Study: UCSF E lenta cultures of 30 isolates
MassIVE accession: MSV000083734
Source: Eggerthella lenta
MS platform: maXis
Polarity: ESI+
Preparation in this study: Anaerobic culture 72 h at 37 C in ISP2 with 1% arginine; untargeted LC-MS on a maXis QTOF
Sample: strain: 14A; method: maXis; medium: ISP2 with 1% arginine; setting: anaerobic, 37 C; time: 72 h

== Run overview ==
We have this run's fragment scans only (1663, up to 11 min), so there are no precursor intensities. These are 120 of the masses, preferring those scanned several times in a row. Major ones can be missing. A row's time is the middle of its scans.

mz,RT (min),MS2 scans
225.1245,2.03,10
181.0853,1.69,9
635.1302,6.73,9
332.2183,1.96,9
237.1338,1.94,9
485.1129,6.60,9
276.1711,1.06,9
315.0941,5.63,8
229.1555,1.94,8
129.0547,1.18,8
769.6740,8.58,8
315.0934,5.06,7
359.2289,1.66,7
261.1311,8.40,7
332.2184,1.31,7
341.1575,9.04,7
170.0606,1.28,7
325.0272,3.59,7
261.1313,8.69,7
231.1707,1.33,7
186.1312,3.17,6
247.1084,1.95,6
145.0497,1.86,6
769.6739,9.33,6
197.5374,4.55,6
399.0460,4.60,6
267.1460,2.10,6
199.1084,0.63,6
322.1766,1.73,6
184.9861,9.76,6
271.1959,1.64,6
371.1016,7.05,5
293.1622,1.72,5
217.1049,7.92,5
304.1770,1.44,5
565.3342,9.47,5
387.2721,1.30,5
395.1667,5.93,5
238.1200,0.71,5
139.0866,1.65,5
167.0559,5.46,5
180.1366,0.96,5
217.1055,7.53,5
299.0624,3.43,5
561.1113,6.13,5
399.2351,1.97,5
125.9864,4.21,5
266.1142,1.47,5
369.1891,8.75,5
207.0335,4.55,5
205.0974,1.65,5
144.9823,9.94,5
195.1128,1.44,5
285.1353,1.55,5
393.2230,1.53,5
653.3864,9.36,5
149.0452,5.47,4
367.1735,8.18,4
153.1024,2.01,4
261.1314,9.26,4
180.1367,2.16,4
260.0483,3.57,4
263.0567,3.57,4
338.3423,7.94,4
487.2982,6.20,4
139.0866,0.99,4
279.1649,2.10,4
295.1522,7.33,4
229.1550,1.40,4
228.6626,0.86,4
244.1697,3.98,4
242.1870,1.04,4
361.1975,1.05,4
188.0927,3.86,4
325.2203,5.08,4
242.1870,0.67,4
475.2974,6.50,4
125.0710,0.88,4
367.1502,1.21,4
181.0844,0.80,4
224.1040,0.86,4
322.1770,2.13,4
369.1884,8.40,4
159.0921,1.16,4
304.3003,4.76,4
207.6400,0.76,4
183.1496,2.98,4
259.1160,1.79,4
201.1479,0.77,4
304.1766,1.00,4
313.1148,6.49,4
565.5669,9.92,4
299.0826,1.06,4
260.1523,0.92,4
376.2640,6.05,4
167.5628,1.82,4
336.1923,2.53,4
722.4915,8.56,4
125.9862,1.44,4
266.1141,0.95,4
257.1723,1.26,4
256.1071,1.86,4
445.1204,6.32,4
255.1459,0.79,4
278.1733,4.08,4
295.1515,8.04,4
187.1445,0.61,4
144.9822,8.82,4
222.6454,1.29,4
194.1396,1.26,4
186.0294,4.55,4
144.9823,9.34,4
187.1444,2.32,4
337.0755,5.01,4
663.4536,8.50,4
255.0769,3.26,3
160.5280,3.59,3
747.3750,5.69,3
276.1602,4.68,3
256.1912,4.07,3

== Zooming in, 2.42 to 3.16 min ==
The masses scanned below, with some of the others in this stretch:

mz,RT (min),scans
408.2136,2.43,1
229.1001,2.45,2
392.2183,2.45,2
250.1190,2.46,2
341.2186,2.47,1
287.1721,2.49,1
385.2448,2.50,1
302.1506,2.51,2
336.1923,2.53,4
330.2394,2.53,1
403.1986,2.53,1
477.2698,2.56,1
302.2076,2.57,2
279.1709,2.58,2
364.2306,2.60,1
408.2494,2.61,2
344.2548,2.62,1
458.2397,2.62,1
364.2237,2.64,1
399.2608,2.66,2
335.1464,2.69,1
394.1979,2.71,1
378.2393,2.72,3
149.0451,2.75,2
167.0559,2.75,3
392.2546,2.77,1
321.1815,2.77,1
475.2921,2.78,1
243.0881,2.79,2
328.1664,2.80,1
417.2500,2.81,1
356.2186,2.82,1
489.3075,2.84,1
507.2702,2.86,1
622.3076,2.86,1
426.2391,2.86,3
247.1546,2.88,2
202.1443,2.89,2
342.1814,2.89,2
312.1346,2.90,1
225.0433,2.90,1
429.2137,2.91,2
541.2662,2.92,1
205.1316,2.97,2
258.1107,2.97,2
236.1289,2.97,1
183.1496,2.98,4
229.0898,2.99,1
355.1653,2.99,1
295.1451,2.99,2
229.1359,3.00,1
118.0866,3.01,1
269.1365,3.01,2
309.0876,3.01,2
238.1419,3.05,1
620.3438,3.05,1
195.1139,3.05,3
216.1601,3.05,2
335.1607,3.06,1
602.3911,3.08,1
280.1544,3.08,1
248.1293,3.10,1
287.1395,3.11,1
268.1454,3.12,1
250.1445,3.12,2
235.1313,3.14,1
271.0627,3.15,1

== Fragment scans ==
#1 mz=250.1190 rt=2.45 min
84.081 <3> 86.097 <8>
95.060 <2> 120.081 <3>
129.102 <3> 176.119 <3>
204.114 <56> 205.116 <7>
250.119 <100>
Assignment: Best ion formula, uncertain: C12H16N3O3+.
Peaks:
  m/z 84.081 C5H10N+ (C7H6N2O3 lost)
  m/z 86.097 C5H12N+ (C7H4N2O3 lost)
  m/z 120.081 C8H10N+ (C4H6N2O3 lost)
  m/z 129.102 C6H13N2O+ (C6H3NO2 lost)
  m/z 176.119 C10H14N3+ (C2H2O3 lost)
  m/z 204.114 C11H14N3O+ (CH2O2 lost)
  m/z 250.119 precursor

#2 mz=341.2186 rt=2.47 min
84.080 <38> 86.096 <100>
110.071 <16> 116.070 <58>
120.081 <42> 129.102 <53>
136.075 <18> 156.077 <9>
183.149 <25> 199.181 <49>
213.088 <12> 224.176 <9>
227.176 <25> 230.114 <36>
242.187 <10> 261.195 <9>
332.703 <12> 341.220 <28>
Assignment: The ion is C16H29N4O4+. Another ion of the same compound would help confirm this.
Peaks:
  m/z 84.080 C5H10N+
  m/z 86.096 C5H12N+
  m/z 110.071 C5H8N3+
  m/z 116.070 C5H10NO2+
  m/z 120.081 C8H10N+
  m/z 129.102 C6H13N2O+
  m/z 156.077 C6H10N3O2+ (C10H19NO2 lost)
  m/z 183.149 C10H19N2O+ (C6H10N2O3 lost)
  m/z 199.181 C11H23N2O+ (C5H6N2O3 lost)
  m/z 213.088 C9H13N2O4+ (C7H16N2 lost)
  m/z 224.176 C12H22N3O+ (C4H7NO3 lost)
  m/z 227.176 C12H23N2O2+ (C4H6N2O2 lost)
  m/z 230.114 C9H16N3O4+ (C7H13N lost)
  m/z 242.187 C12H24N3O2+ (C4H5NO2 lost)
  m/z 341.220 precursor

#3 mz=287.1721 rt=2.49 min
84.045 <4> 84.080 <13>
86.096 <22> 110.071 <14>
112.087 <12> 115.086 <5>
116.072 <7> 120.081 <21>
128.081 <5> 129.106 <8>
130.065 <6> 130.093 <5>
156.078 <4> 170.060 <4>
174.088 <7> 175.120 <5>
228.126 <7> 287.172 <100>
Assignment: Likely formula C12H22N4O4 ([M+H]+, ion C12H23N4O4+). Class: Carboxylic acids and derivatives.
Peaks:
  m/z 84.045 C4H6NO+
  m/z 84.080 C5H10N+
  m/z 86.096 C5H12N+
  m/z 110.071 C5H8N3+ (C7H15NO4 lost)
  m/z 112.087 C5H10N3+ (C7H13NO4 lost)
  m/z 115.086 C5H11N2O+ (C7H12N2O3 lost)
  m/z 120.081 C8H10N+ (C4H13N3O4 lost)
  m/z 128.081 C5H10N3O+ (C7H13NO3 lost)
  m/z 130.065 C9H8N+
  m/z 174.088 C6H12N3O3+ (C6H11NO lost)
  m/z 175.120 C6H15N4O2+ (C6H8O2 lost)
  m/z 287.172 precursor

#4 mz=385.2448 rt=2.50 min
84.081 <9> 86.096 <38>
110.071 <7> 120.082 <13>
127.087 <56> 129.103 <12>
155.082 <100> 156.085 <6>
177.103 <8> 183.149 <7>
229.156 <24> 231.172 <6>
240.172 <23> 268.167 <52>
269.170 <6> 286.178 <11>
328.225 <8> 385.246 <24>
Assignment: Likely formula C18H32N4O5 ([M+H]+, ion C18H33N4O5+). Class: Polypeptides.
Peaks:
  m/z 84.081 C5H10N+
  m/z 86.096 C5H12N+
  m/z 110.071 C5H8N3+
  m/z 120.082 C8H10N+
  m/z 127.087 C6H11N2O+
  m/z 129.103 C6H13N2O+
  m/z 155.082 C7H11N2O2+
  m/z 177.103 C10H13N2O+
  m/z 183.149 C10H19N2O+
  m/z 229.156 C11H21N2O3+ (C7H12N2O2 lost)
  m/z 240.172 C12H22N3O2+ (C6H11NO3 lost)
  m/z 268.167 C13H22N3O3+ (C5H11NO2 lost)
  m/z 385.246 precursor

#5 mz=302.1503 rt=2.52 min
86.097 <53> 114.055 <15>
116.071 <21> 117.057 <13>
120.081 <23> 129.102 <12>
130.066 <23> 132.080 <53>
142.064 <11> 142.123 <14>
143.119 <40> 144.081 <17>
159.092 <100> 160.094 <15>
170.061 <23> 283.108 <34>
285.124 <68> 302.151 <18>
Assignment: Likely trp-pro, NC(Cc1c[nH]c2ccccc12)C(=O)N1CCCC1C(=O)O or a close isomer (C16H19N3O3, [M+H]+). Class: Carboxylic acids and derivatives.
Peaks:
  m/z 86.097 C5H12N+
  m/z 114.055 C5H8NO2+ (C11H12N2O lost)
  m/z 116.071 C5H10NO2+ (C11H10N2O lost)
  m/z 117.057 C8H7N+•
  m/z 120.081 C8H10N+ (C8H10N2O3 lost)
  m/z 129.102 C6H13N2O+ (C10H7NO2 lost)
  m/z 130.066 C9H8N+ (C7H12N2O3 lost)
  m/z 132.080 C9H10N+ (C7H10N2O3 lost)
  m/z 142.123 C8H16NO+ (C8H4N2O2 lost)
  m/z 143.119 C7H15N2O+ (C9H5NO2 lost)
  m/z 144.081 C10H10N+ (C6H10N2O3 lost)
  m/z 159.092 C10H11N2+ (C6H9NO3 lost)
  m/z 170.061 C11H8NO+ (C5H12N2O2 lost)
  m/z 285.124 C16H17N2O3+ (NH3 lost)
  m/z 302.151 precursor

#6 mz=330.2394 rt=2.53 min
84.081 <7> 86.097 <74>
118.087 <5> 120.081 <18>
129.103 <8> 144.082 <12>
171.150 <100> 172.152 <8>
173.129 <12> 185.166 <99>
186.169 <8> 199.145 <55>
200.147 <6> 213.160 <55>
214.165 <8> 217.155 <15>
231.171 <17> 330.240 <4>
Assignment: Likely formula C16H31N3O4 ([M+H]+, ion C16H32N3O4+).
Peaks:
  m/z 84.081 C5H10N+
  m/z 86.097 C5H12N+
  m/z 118.087 C5H12NO2+
  m/z 120.081 C8H10N+
  m/z 129.103 C6H13N2O+
  m/z 171.150 C9H19N2O+ (C7H13NO3 lost)
  m/z 173.129 C8H17N2O2+ (C8H15NO2 lost)
  m/z 185.166 C10H21N2O+ (C6H11NO3 lost)
  m/z 199.145 C10H19N2O2+ (C6H13NO2 lost)
  m/z 213.160 C11H21N2O2+ (C5H11NO2 lost)
  m/z 217.155 C10H21N2O3+ (C6H11NO lost)
  m/z 231.171 C11H23N2O3+ (C5H9NO lost)
  m/z 330.240 precursor
Chance of each structure for C16H31N3O4 [M+H]+:
  Leu-Val-Val, CC(C)CC(N)C(=O)NC(C(=O)NC(C(=O)O)C(C)C)C(C)C: 0.08
  Ile-Val-Val, CCC(C)C(N)C(=O)NC(C(=O)NC(C(=O)O)C(C)C)C(C)C: 0.04
  something else: 0.88

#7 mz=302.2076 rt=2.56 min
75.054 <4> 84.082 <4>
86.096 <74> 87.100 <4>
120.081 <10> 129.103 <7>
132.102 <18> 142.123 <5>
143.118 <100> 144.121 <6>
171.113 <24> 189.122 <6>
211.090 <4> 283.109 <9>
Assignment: Likely formula C14H27N3O4 ([M+H]+, ion C14H28N3O4+).
Peaks:
  m/z 86.096 C5H12N+
  m/z 120.081 C8H10N+
  m/z 129.103 C6H13N2O+ (C8H15NO3 lost)
  m/z 132.102 C6H14NO2+ (C8H14N2O2 lost)
  m/z 142.123 C8H16NO+ (C6H12N2O3 lost)
  m/z 143.118 C7H15N2O+ (C7H13NO3 lost)
  m/z 171.113 C8H15N2O2+ (C6H13NO2 lost)
Chance of each structure for C14H27N3O4 [M+H]+:
  Gly-Ile-Ile, CCC(C)C(NC(=O)C(NC(=O)CN)C(C)CC)C(=O)O: 0.17
  Gly-Leu-Ile, CCC(C)C(NC(=O)C(CC(C)C)NC(=O)CN)C(=O)O: 0.05
  Gly-Ile-Leu, CCC(C)C(NC(=O)CN)C(=O)NC(CC(C)C)C(=O)O: 0.04
  something else: 0.74

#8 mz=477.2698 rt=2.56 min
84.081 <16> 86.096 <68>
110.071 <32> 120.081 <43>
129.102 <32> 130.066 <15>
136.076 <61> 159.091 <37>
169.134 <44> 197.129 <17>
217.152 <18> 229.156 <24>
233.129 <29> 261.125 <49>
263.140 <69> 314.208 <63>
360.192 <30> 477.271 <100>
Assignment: Best ion formula, uncertain: C24H37N4O6+.
Peaks:
  m/z 84.081 C5H10N+
  m/z 86.096 C5H12N+
  m/z 110.071 C5H8N3+
  m/z 120.081 C8H10N+
  m/z 129.102 C6H13N2O+
  m/z 130.066 C9H8N+
  m/z 136.076 C8H10NO+
  m/z 169.134 C9H17N2O+
  m/z 197.129 C10H17N2O2+
  m/z 229.156 C11H21N2O3+
  m/z 233.129 C13H17N2O2+
  m/z 261.125 C14H17N2O3+
  m/z 263.140 C14H19N2O3+
  m/z 314.208 C15H28N3O4+ (C9H9NO2 lost)
  m/z 360.192 C19H26N3O4+ (C5H11NO2 lost)
  m/z 477.271 precursor
Chance of each structure for C24H36N4O6 [M+H]+:
  CC(C)C(NC(=O)C(NC(=O)C1CCCN1C(=O)C(N)Cc1ccc(O)cc1)C(C)C)C(=O)O (in silico): 0.05
  CC(C)C(NC(=O)C(NC(=O)C(Cc1ccc(O)cc1)NC(=O)C1CCCN1)C(C)C)C(=O)O: 0.05
  something else: 0.90

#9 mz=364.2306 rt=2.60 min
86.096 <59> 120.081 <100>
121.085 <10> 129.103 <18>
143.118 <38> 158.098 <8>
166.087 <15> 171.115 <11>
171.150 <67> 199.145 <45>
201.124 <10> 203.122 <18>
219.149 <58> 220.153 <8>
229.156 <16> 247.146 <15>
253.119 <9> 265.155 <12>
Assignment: Small ions: 129.103 C6H13N2O+, 120.081 C8H10N+, 86.096 C5H12N+.

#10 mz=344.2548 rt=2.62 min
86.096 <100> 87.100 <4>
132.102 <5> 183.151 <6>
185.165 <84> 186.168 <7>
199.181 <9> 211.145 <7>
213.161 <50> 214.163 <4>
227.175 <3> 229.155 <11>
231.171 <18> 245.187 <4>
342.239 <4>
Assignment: [M+H]+ of C17H33N3O4; a weak lead is Val-Leu-Ile, CCC(C)C(NC(=O)C(CC(C)C)NC(=O)C(N)C(C)C)C(=O)O or something close to it. Class: Polypeptides.
Peaks:
  m/z 86.096 C5H12N+
  m/z 132.102 C6H14NO2+
  m/z 185.165 C10H21N2O+ (C7H13NO3 lost)
  m/z 199.181 C11H23N2O+ (C6H11NO3 lost)
  m/z 211.145 C11H19N2O2+ (C6H15NO2 lost)
  m/z 213.161 C11H21N2O2+ (C6H13NO2 lost)
  m/z 229.155 C11H21N2O3+ (C6H13NO lost)
  m/z 231.171 C11H23N2O3+ (C6H11NO lost)
  m/z 245.187 C12H25N2O3+ (C5H9NO lost)

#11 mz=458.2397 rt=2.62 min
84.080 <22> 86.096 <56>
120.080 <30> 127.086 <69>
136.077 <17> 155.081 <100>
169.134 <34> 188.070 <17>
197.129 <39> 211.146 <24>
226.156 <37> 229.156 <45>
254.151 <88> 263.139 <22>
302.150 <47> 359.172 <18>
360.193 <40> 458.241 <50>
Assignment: Likely formula C23H31N5O5 ([M+H]+, ion C23H32N5O5+).
Peaks:
  m/z 84.080 C5H10N+
  m/z 86.096 C5H12N+
  m/z 120.080 C8H10N+
  m/z 127.086 C6H11N2O+
  m/z 136.077 C8H10NO+
  m/z 155.081 C7H11N2O2+
  m/z 169.134 C9H17N2O+
  m/z 188.070 C9H8N4O+•
  m/z 197.129 C10H17N2O2+
  m/z 226.156 C11H20N3O2+
  m/z 229.156 C11H21N2O3+
  m/z 254.151 C12H20N3O3+
  m/z 263.139 C14H19N2O3+ (C9H13N3O2 lost)
  m/z 302.150 C16H20N3O3+ (C7H12N2O2 lost)
  m/z 359.172 C18H23N4O4+ (C5H9NO lost)
  m/z 360.193 C19H26N3O4+ (C4H6N2O lost)
  m/z 458.241 precursor

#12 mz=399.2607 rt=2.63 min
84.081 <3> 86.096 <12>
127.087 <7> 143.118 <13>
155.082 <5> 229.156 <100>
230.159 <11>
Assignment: Level 3: related to the [M+H]+ ion of diprotin A, CCC(C)C(N)C(=O)N1CCCC1C(=O)NC(C(=O)O)C(C)CC, with +C2H3NO (+57.0215 Da). Ion C19H35N4O5+, neutral C19H34N4O5. The link is tentative.
Peaks:
  m/z 84.081 C5H10N+
  m/z 86.096 C5H12N+
  m/z 127.087 C6H11N2O+
  m/z 143.118 C7H15N2O+
  m/z 155.082 C7H11N2O2+
  m/z 229.156 C11H21N2O3+ (C8H14N2O2 lost)

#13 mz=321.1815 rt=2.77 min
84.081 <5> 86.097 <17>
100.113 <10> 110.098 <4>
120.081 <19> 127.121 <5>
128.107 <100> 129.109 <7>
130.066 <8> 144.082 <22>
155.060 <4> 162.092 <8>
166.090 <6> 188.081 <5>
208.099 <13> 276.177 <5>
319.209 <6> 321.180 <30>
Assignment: Likely formula C17H24N2O4 ([M+H]+, ion C17H25N2O4+). Class: Carboxylic acids and derivatives.
Peaks:
  m/z 84.081 C5H10N+
  m/z 86.097 C5H12N+
  m/z 100.113 C6H14N+
  m/z 110.098 C7H12N+
  m/z 120.081 C8H10N+
  m/z 128.107 C7H14NO+ (C10H11NO3 lost)
  m/z 130.066 C9H8N+ (C8H17NO4 lost)
  m/z 144.082 C10H10N+ (C7H15NO4 lost)
  m/z 155.060 C10H7N2+
  m/z 162.092 C10H12NO+ (C7H13NO3 lost)
  m/z 208.099 C14H12N2+•
  m/z 321.180 precursor
Chance of each structure for C17H24N2O4 [M+H]+:
  CC(=O)NC(CC(C)C)C(=O)NC(Cc1ccccc1)C(=O)O: 0.14
  something else: 0.86

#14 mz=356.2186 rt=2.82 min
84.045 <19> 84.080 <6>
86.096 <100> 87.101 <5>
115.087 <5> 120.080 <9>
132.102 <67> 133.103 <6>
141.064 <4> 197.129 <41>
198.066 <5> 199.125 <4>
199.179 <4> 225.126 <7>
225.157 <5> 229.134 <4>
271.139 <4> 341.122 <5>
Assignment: The ion is C17H30N3O5+.
Peaks:
  m/z 84.045 C4H6NO+
  m/z 84.080 C5H10N+
  m/z 86.096 C5H12N+
  m/z 115.087 C5H11N2O+
  m/z 132.102 C6H14NO2+
  m/z 197.129 C10H17N2O2+ (C7H13NO3 lost)

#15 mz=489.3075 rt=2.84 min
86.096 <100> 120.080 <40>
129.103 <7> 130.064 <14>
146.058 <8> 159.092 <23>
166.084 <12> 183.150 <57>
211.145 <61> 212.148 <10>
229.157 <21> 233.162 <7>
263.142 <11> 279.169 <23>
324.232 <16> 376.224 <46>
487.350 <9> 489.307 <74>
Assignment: Likely formula C26H40N4O5 ([M+H]+, ion C26H41N4O5+). Class: Polypeptides.
Peaks:
  m/z 86.096 C5H12N+
  m/z 120.080 C8H10N+
  m/z 129.103 C6H13N2O+
  m/z 159.092 C10H11N2+
  m/z 183.150 C10H19N2O+
  m/z 211.145 C11H19N2O2+
  m/z 229.157 C14H19N3+•
  m/z 233.162 C9H21N4O3+
  m/z 324.232 C22H30NO+ (C4H11N3O4 lost)
  m/z 376.224 C20H30N3O4+ (C6H11NO lost)
  m/z 489.307 precursor

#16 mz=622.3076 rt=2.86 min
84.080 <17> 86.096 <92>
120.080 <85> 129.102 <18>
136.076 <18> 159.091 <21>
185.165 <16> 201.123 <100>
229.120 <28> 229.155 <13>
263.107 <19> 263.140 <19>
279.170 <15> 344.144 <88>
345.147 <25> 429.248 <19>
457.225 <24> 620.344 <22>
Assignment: Likely formula C29H43N5O10 ([M+H]+, ion C29H44N5O10+). This scan alone may not settle the call.
Peaks:
  m/z 84.080 C5H10N+
  m/z 86.096 C5H12N+
  m/z 120.080 C8H10N+
  m/z 129.102 C6H13N2O+
  m/z 136.076 C8H10NO+
  m/z 159.091 C10H11N2+
  m/z 185.165 C10H21N2O+
  m/z 201.123 C9H17N2O3+
  m/z 229.120 C10H17N2O4+
  m/z 229.155 C11H21N2O3+
  m/z 263.107 C18H15O2+
  m/z 263.140 C14H19N2O3+
  m/z 279.170 C15H23N2O3+

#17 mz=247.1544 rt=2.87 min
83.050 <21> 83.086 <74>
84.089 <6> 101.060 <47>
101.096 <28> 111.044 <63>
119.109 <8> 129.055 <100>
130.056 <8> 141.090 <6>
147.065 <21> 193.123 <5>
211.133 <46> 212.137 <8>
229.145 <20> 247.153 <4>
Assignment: Likely formula C12H22O5 ([M+H]+, ion C12H23O5+).
Peaks:
  m/z 83.050 C5H7O+ (C7H16O4 lost)
  m/z 83.086 C6H11+ (C6H12O5 lost)
  m/z 101.060 C5H9O2+ (C7H14O3 lost)
  m/z 101.096 C6H13O+ (C6H10O4 lost)
  m/z 111.044 C6H7O2+
  m/z 129.055 C6H9O3+ (C6H14O2 lost)
  m/z 147.065 C6H11O4+ (C6H12O lost)
  m/z 193.123 C12H17O2+ (3 H2O lost)
  m/z 211.133 C12H19O3+ (2 H2O lost)
  m/z 229.145 C12H21O4+ (H2O lost)
  m/z 247.153 precursor
Chance of each structure for C12H22O5 [M+H]+:
  6-(6-hydroxyhexoxy)-6-oxohexanoic acid, O=C(O)CCCCC(=O)OCCCCCCO (in silico): 0.06
  6-(3-hydroxyhexoxy)-6-oxohexanoic acid, CCCC(O)CCOC(=O)CCCCC(=O)O: 0.06
  6-(4-hydroxyhexoxy)-6-oxohexanoic acid, CCC(O)CCCOC(=O)CCCCC(=O)O: 0.04
  6-(2-hydroxyhexoxy)-6-oxohexanoic acid, CCCCC(O)COC(=O)CCCCC(=O)O: 0.04
  something else: 0.80

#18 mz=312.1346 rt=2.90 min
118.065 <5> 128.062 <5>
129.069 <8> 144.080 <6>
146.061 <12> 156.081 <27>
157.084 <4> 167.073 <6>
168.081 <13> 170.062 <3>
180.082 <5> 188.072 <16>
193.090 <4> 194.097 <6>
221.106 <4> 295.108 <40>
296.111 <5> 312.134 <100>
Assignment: The ion is C17H18N3O3+.
Peaks:
  m/z 118.065 C8H8N+ (C9H10N2O3 lost)
  m/z 128.062 C10H8+•
  m/z 146.061 C9H8NO+ (C8H10N2O2 lost)
  m/z 156.081 C11H10N+ (C6H8N2O3 lost)
  m/z 167.073 C12H9N+•
  m/z 168.081 C12H10N+ (C5H8N2O3 lost)
  m/z 180.082 C13H10N+ (C4H8N2O3 lost)
  m/z 193.090 C14H11N+•
  m/z 194.097 C14H12N+ (C3H6N2O3 lost)
  m/z 221.106 C12H15NO3+•
  m/z 295.108 C17H15N2O3+ (NH3 lost)
  m/z 312.134 precursor

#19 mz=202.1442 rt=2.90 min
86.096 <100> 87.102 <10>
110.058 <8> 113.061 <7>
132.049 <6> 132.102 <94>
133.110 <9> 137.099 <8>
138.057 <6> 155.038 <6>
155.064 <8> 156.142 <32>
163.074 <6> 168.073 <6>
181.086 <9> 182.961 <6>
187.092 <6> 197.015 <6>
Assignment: Likely formula C10H19NO3 ([M+H]+, ion C10H20NO3+). Class: Carboxylic acids and derivatives.
Peaks:
  m/z 86.096 C5H12N+ (C5H8O3 lost)
  m/z 113.061 C6H9O2+ (C4H11NO lost)
  m/z 132.102 C6H14NO2+ (C4H6O lost)
Chance of each structure for C10H19NO3 [M+H]+:
  3-methyl-2-(2-methylpropanoylamino)pentanoic acid, CCC(C)C(NC(=O)C(C)C)C(=O)O: 0.14
  C4:0 N-Acyl Leucine, CCCC(=O)NC(CC(C)C)C(=O)O: 0.07
  something else: 0.79

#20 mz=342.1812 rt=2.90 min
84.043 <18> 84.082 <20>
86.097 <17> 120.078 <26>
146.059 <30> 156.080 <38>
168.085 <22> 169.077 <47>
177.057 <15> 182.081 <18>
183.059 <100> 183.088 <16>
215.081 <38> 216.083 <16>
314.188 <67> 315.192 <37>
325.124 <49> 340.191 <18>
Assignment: The ion is C19H24N3O3+. This scan alone may not settle the call.

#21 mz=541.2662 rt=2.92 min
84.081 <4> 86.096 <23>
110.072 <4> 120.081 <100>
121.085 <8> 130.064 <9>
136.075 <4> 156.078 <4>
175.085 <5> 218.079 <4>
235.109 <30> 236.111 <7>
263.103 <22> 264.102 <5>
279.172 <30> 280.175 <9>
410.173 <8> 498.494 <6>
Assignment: Likely formula C28H36N4O7 ([M+H]+, ion C28H37N4O7+). Class: Polypeptides.
Peaks:
  m/z 84.081 C5H10N+
  m/z 86.096 C5H12N+
  m/z 120.081 C8H10N+
  m/z 218.079 C7H12N3O5+
  m/z 235.109 C12H15N2O3+
  m/z 263.103 C13H15N2O4+
  m/z 264.102 C17H14NO2+
  m/z 279.172 C15H23N2O3+
  m/z 410.173 C22H24N3O5+ (C6H13NO2 lost)

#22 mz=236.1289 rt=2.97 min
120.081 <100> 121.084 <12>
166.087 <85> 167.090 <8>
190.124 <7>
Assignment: Level 2: Phe-C4:0 | C13H17NO3 | [M+H]+ | c1(CC(NC(=O)CCC)C(=O)O)ccccc1.
Peaks:
  m/z 120.081 C8H10N+ phenylalanine immonium
  m/z 166.087 C9H12NO2+ (*NC(Cc1ccccc1)C(=O)O)

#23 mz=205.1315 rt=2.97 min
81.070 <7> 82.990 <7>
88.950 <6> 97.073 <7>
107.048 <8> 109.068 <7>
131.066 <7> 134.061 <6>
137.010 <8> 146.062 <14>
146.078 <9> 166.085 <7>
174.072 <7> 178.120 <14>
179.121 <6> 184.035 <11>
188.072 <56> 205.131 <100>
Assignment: Best ion formula, uncertain: C10H18N2NaO+. This scan alone may not settle the call.

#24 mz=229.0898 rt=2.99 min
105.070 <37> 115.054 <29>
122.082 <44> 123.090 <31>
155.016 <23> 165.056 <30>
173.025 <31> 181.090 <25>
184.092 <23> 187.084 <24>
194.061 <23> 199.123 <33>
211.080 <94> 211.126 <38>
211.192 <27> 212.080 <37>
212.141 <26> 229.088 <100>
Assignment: Losses from the precursor: H2O to 211.080. Small ions: 122.082 C4H12NO3+, 105.070 C8H9+.

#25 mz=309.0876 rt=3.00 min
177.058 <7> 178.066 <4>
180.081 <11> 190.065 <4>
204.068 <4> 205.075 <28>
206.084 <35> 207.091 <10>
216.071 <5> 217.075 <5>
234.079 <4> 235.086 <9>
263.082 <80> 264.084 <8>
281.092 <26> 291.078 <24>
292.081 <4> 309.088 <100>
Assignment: Tentatively Flazin, O=C(O)c1cc2c([nH]c3ccccc32)c(-c2ccc(CO)o2)n1 (C17H12N2O4, [M+H]+).
Peaks:
  m/z 178.066 C13H8N+ (C4H5NO4 lost)
  m/z 180.081 C13H10N+ (C4H3NO4 lost)
  m/z 190.065 C14H8N+ (C3H5NO4 lost)
  m/z 205.075 C14H9N2+ (C3H4O4 lost)
  m/z 206.084 C14H10N2+•
  m/z 207.091 C14H11N2+ (C3H2O4 lost)
  m/z 217.075 C15H9N2+ (C2H4O4 lost)
  m/z 235.086 C15H11N2O+ (C2H2O3 lost)
  m/z 263.082 C16H11N2O2+ (CH2O2 lost)
  m/z 281.092 C16H13N2O3+ (CO lost)
  m/z 291.078 C17H11N2O3+ (H2O lost)
  m/z 309.088 precursor
Chance of each structure for C17H12N2O4 [M+H]+:
  Flazin, O=C(O)c1cc2c([nH]c3ccccc32)c(-c2ccc(CO)o2)n1: 0.52
  O=C1c2ncccc2-c2[nH]c(=O)c3cc(CO)c(CO)cc3c21: 0.03
  something else: 0.45

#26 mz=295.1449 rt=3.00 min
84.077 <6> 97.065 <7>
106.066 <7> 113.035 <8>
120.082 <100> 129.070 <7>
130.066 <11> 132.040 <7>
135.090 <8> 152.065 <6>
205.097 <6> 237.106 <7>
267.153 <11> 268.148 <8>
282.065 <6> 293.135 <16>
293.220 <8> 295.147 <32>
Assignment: Likely formula C18H18N2O2 ([M+H]+, ion C18H19N2O2+).
Peaks:
  m/z 97.065 C6H9O+ (C12H10N2O lost)
  m/z 106.066 C7H8N+ (C11H11NO2 lost)
  m/z 113.035 C4H5N2O2+ (C14H14 lost)
  m/z 120.082 C8H10N+ (C10H9NO2 lost)
  m/z 129.070 C10H9+ (C8H10N2O2 lost)
  m/z 130.066 C9H8N+ (C9H11NO2 lost)
  m/z 205.097 C11H13N2O2+ (C7H6 lost)
  m/z 295.147 precursor

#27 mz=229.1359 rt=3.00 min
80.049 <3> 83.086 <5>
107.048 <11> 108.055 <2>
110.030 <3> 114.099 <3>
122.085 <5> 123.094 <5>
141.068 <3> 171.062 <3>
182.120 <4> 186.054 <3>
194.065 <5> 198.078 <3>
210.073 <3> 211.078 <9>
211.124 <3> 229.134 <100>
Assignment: Losses from the precursor: H2O to 211.124. Small ions: 83.086 C6H11+, 80.049 C5H6N+.

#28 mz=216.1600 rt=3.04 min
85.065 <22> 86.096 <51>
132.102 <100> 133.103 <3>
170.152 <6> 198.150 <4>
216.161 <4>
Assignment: Likely formula C11H21NO3 ([M+H]+, ion C11H22NO3+). Class: Carboxylic acids and derivatives.
Peaks:
  m/z 85.065 C5H9O+ (C6H13NO2 lost)
  m/z 86.096 C5H12N+ (C6H10O3 lost)
  m/z 132.102 C6H14NO2+ (C5H8O lost)
  m/z 216.161 precursor
Chance of each structure for C11H21NO3 [M+H]+:
  4-methyl-2-(3-methylbutanoylamino)pentanoic acid, CC(C)CC(=O)NC(CC(C)C)C(=O)O (in silico): 0.05
  4-methyl-2-(2-methylbutanoylamino)pentanoic acid, CCC(C)C(=O)NC(CC(C)C)C(=O)O: 0.05
  something else: 0.90

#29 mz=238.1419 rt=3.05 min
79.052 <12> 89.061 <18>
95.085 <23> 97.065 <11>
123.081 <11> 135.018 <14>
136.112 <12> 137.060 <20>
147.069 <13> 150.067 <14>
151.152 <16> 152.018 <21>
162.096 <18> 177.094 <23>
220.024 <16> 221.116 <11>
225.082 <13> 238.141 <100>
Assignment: Comes out with scan 28, and the two masses fit one molecule, C11H21NO3, as [M+H]+ there and [M+Na]+ here. So this ion is probably C11H21NNaO3+.

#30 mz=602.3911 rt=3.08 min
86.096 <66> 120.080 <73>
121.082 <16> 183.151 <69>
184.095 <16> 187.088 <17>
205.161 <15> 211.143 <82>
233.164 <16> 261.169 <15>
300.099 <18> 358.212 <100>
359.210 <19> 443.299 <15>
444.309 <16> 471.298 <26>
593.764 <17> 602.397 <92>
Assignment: Best ion formula, uncertain: C32H52N5O6+.
Peaks:
  m/z 86.096 C5H12N+
  m/z 184.095 C7H12N4O2+•
  m/z 187.088 C11H11N2O+
  m/z 261.169 C13H25O5+
  m/z 300.099 C15H14N3O4+
  m/z 358.212 C20H28N3O3+
  m/z 359.210 C19H27N4O3+
  m/z 443.299 C22H41N3O6+•
  m/z 471.298 C26H39N4O4+ (C6H13NO2 lost)
  m/z 602.397 precursor
Chance of each structure for C32H51N5O6 [M+H]+:
  CCC(C)C(NC(=O)C(NC(=O)C(Cc1ccccc1)NC(=O)C(CC(C)C)NC(=O)C1CCCN1)C(C)CC)C(=O)O (in silico): 0.10
  CC(C)CC(N)C(=O)NC(CC(C)C)C(=O)N1CCCC1C(=O)NC(Cc1ccccc1)C(=O)NC(CC(C)C)C(=O)O: 0.05
  CCC(C)C(NC(=O)C1CCCN1C(=O)C(N)CC(C)C)C(=O)NC(Cc1ccccc1)C(=O)NC(CC(C)C)C(=O)O (in silico): 0.04
  something else: 0.81

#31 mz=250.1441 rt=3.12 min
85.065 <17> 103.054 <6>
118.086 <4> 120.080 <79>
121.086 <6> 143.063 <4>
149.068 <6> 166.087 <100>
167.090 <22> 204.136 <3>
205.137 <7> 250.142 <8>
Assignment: The ion is C14H20NO3+. Class: Carboxylic acids and derivatives.
Peaks:
  m/z 85.065 C5H9O+ (C9H11NO2 lost)
  m/z 103.054 C8H7+ (C6H13NO3 lost)
  m/z 118.086 C5H12NO2+ (C9H8O lost)
  m/z 120.080 C8H10N+ (C6H10O3 lost)
  m/z 166.087 C9H12NO2+ (C5H8O lost)
  m/z 250.142 precursor

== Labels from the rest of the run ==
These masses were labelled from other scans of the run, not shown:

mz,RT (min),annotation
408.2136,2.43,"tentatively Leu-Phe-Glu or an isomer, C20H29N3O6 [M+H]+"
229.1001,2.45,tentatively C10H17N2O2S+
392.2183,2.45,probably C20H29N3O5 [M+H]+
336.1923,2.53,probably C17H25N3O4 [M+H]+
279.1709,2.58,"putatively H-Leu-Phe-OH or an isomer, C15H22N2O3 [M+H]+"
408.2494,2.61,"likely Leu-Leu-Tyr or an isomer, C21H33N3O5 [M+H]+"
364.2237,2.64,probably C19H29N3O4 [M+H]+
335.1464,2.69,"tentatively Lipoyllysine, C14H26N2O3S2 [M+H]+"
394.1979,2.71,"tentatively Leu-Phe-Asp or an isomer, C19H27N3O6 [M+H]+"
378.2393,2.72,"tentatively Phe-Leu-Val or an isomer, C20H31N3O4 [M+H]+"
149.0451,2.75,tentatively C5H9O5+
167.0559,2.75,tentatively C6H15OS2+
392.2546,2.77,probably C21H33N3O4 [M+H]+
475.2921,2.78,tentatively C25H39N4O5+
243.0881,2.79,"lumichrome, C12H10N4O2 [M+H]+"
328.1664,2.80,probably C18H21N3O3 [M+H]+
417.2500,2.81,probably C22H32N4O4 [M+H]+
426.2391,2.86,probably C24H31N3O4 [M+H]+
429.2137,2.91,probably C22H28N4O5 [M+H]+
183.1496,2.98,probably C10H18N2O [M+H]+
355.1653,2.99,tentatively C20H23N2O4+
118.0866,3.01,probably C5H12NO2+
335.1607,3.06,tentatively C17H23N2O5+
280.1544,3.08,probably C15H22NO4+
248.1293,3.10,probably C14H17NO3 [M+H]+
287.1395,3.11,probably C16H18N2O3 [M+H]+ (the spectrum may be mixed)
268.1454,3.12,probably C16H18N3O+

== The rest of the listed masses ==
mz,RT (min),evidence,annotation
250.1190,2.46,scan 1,tentatively C12H16N3O3+
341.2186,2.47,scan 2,probably C16H29N4O4+
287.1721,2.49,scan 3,probably C12H22N4O4 [M+H]+
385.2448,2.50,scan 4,probably C18H32N4O5 [M+H]+
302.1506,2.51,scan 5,"likely trp-pro or an isomer, C16H19N3O3 [M+H]+"
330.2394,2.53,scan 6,probably C16H31N3O4 [M+H]+
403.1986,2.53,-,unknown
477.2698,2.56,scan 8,tentatively C24H37N4O6+
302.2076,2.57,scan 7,probably C14H27N3O4 [M+H]+
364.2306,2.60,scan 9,unknown
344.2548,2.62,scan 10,"tentatively Val-Leu-Ile or an isomer, C17H33N3O4 [M+H]+"
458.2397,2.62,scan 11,probably C23H31N5O5 [M+H]+
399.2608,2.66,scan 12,probably C19H34N4O5 [M+H]+
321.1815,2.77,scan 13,probably C17H24N2O4 [M+H]+
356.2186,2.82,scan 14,C17H30N3O5+
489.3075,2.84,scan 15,probably C26H40N4O5 [M+H]+
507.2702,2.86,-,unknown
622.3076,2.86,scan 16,probably C29H43N5O10 [M+H]+
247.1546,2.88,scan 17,probably C12H22O5 [M+H]+
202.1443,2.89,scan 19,probably C10H19NO3 [M+H]+
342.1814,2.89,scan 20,probably C19H24N3O3+
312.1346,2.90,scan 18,C17H18N3O3+
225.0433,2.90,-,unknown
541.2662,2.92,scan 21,probably C28H36N4O7 [M+H]+
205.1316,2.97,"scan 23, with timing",probably [M+Na]+ of the molecule that gives 183.1496 (C10H18N2O)
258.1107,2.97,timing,probably [M+Na]+ of the molecule that gives 236.1289 (putatively Phe-C4:0)
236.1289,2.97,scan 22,"putatively Phe-C4:0, C13H17NO3 [M+H]+"
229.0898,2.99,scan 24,unknown
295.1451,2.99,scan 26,probably C18H18N2O2 [M+H]+
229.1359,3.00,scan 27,unknown
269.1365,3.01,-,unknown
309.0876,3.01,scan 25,"tentatively Flazin, C17H12N2O4 [M+H]+"
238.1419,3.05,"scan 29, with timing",probably [M+Na]+ of the molecule that gives 216.1601 (C11H21NO3)
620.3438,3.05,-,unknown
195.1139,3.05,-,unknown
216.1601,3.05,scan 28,probably C11H21NO3 [M+H]+
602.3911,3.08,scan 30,tentatively C32H52N5O6+
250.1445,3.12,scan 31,C14H20NO3+
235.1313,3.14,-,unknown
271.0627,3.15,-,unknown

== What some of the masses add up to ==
- At 2.97 min, 2 masses probably come from one molecule, putatively Phe-C4:0 (C13H17NO3): 236.1289 [M+H]+ and 258.1107 [M+Na]+.
- At 2.98 min, 2 masses probably come from one molecule, C10H18N2O: 183.1496 [M+H]+ and 205.1316 [M+Na]+.
- At 3.05 min, 2 masses probably come from one molecule, C11H21NO3: 216.1601 [M+H]+ and 238.1419 [M+Na]+.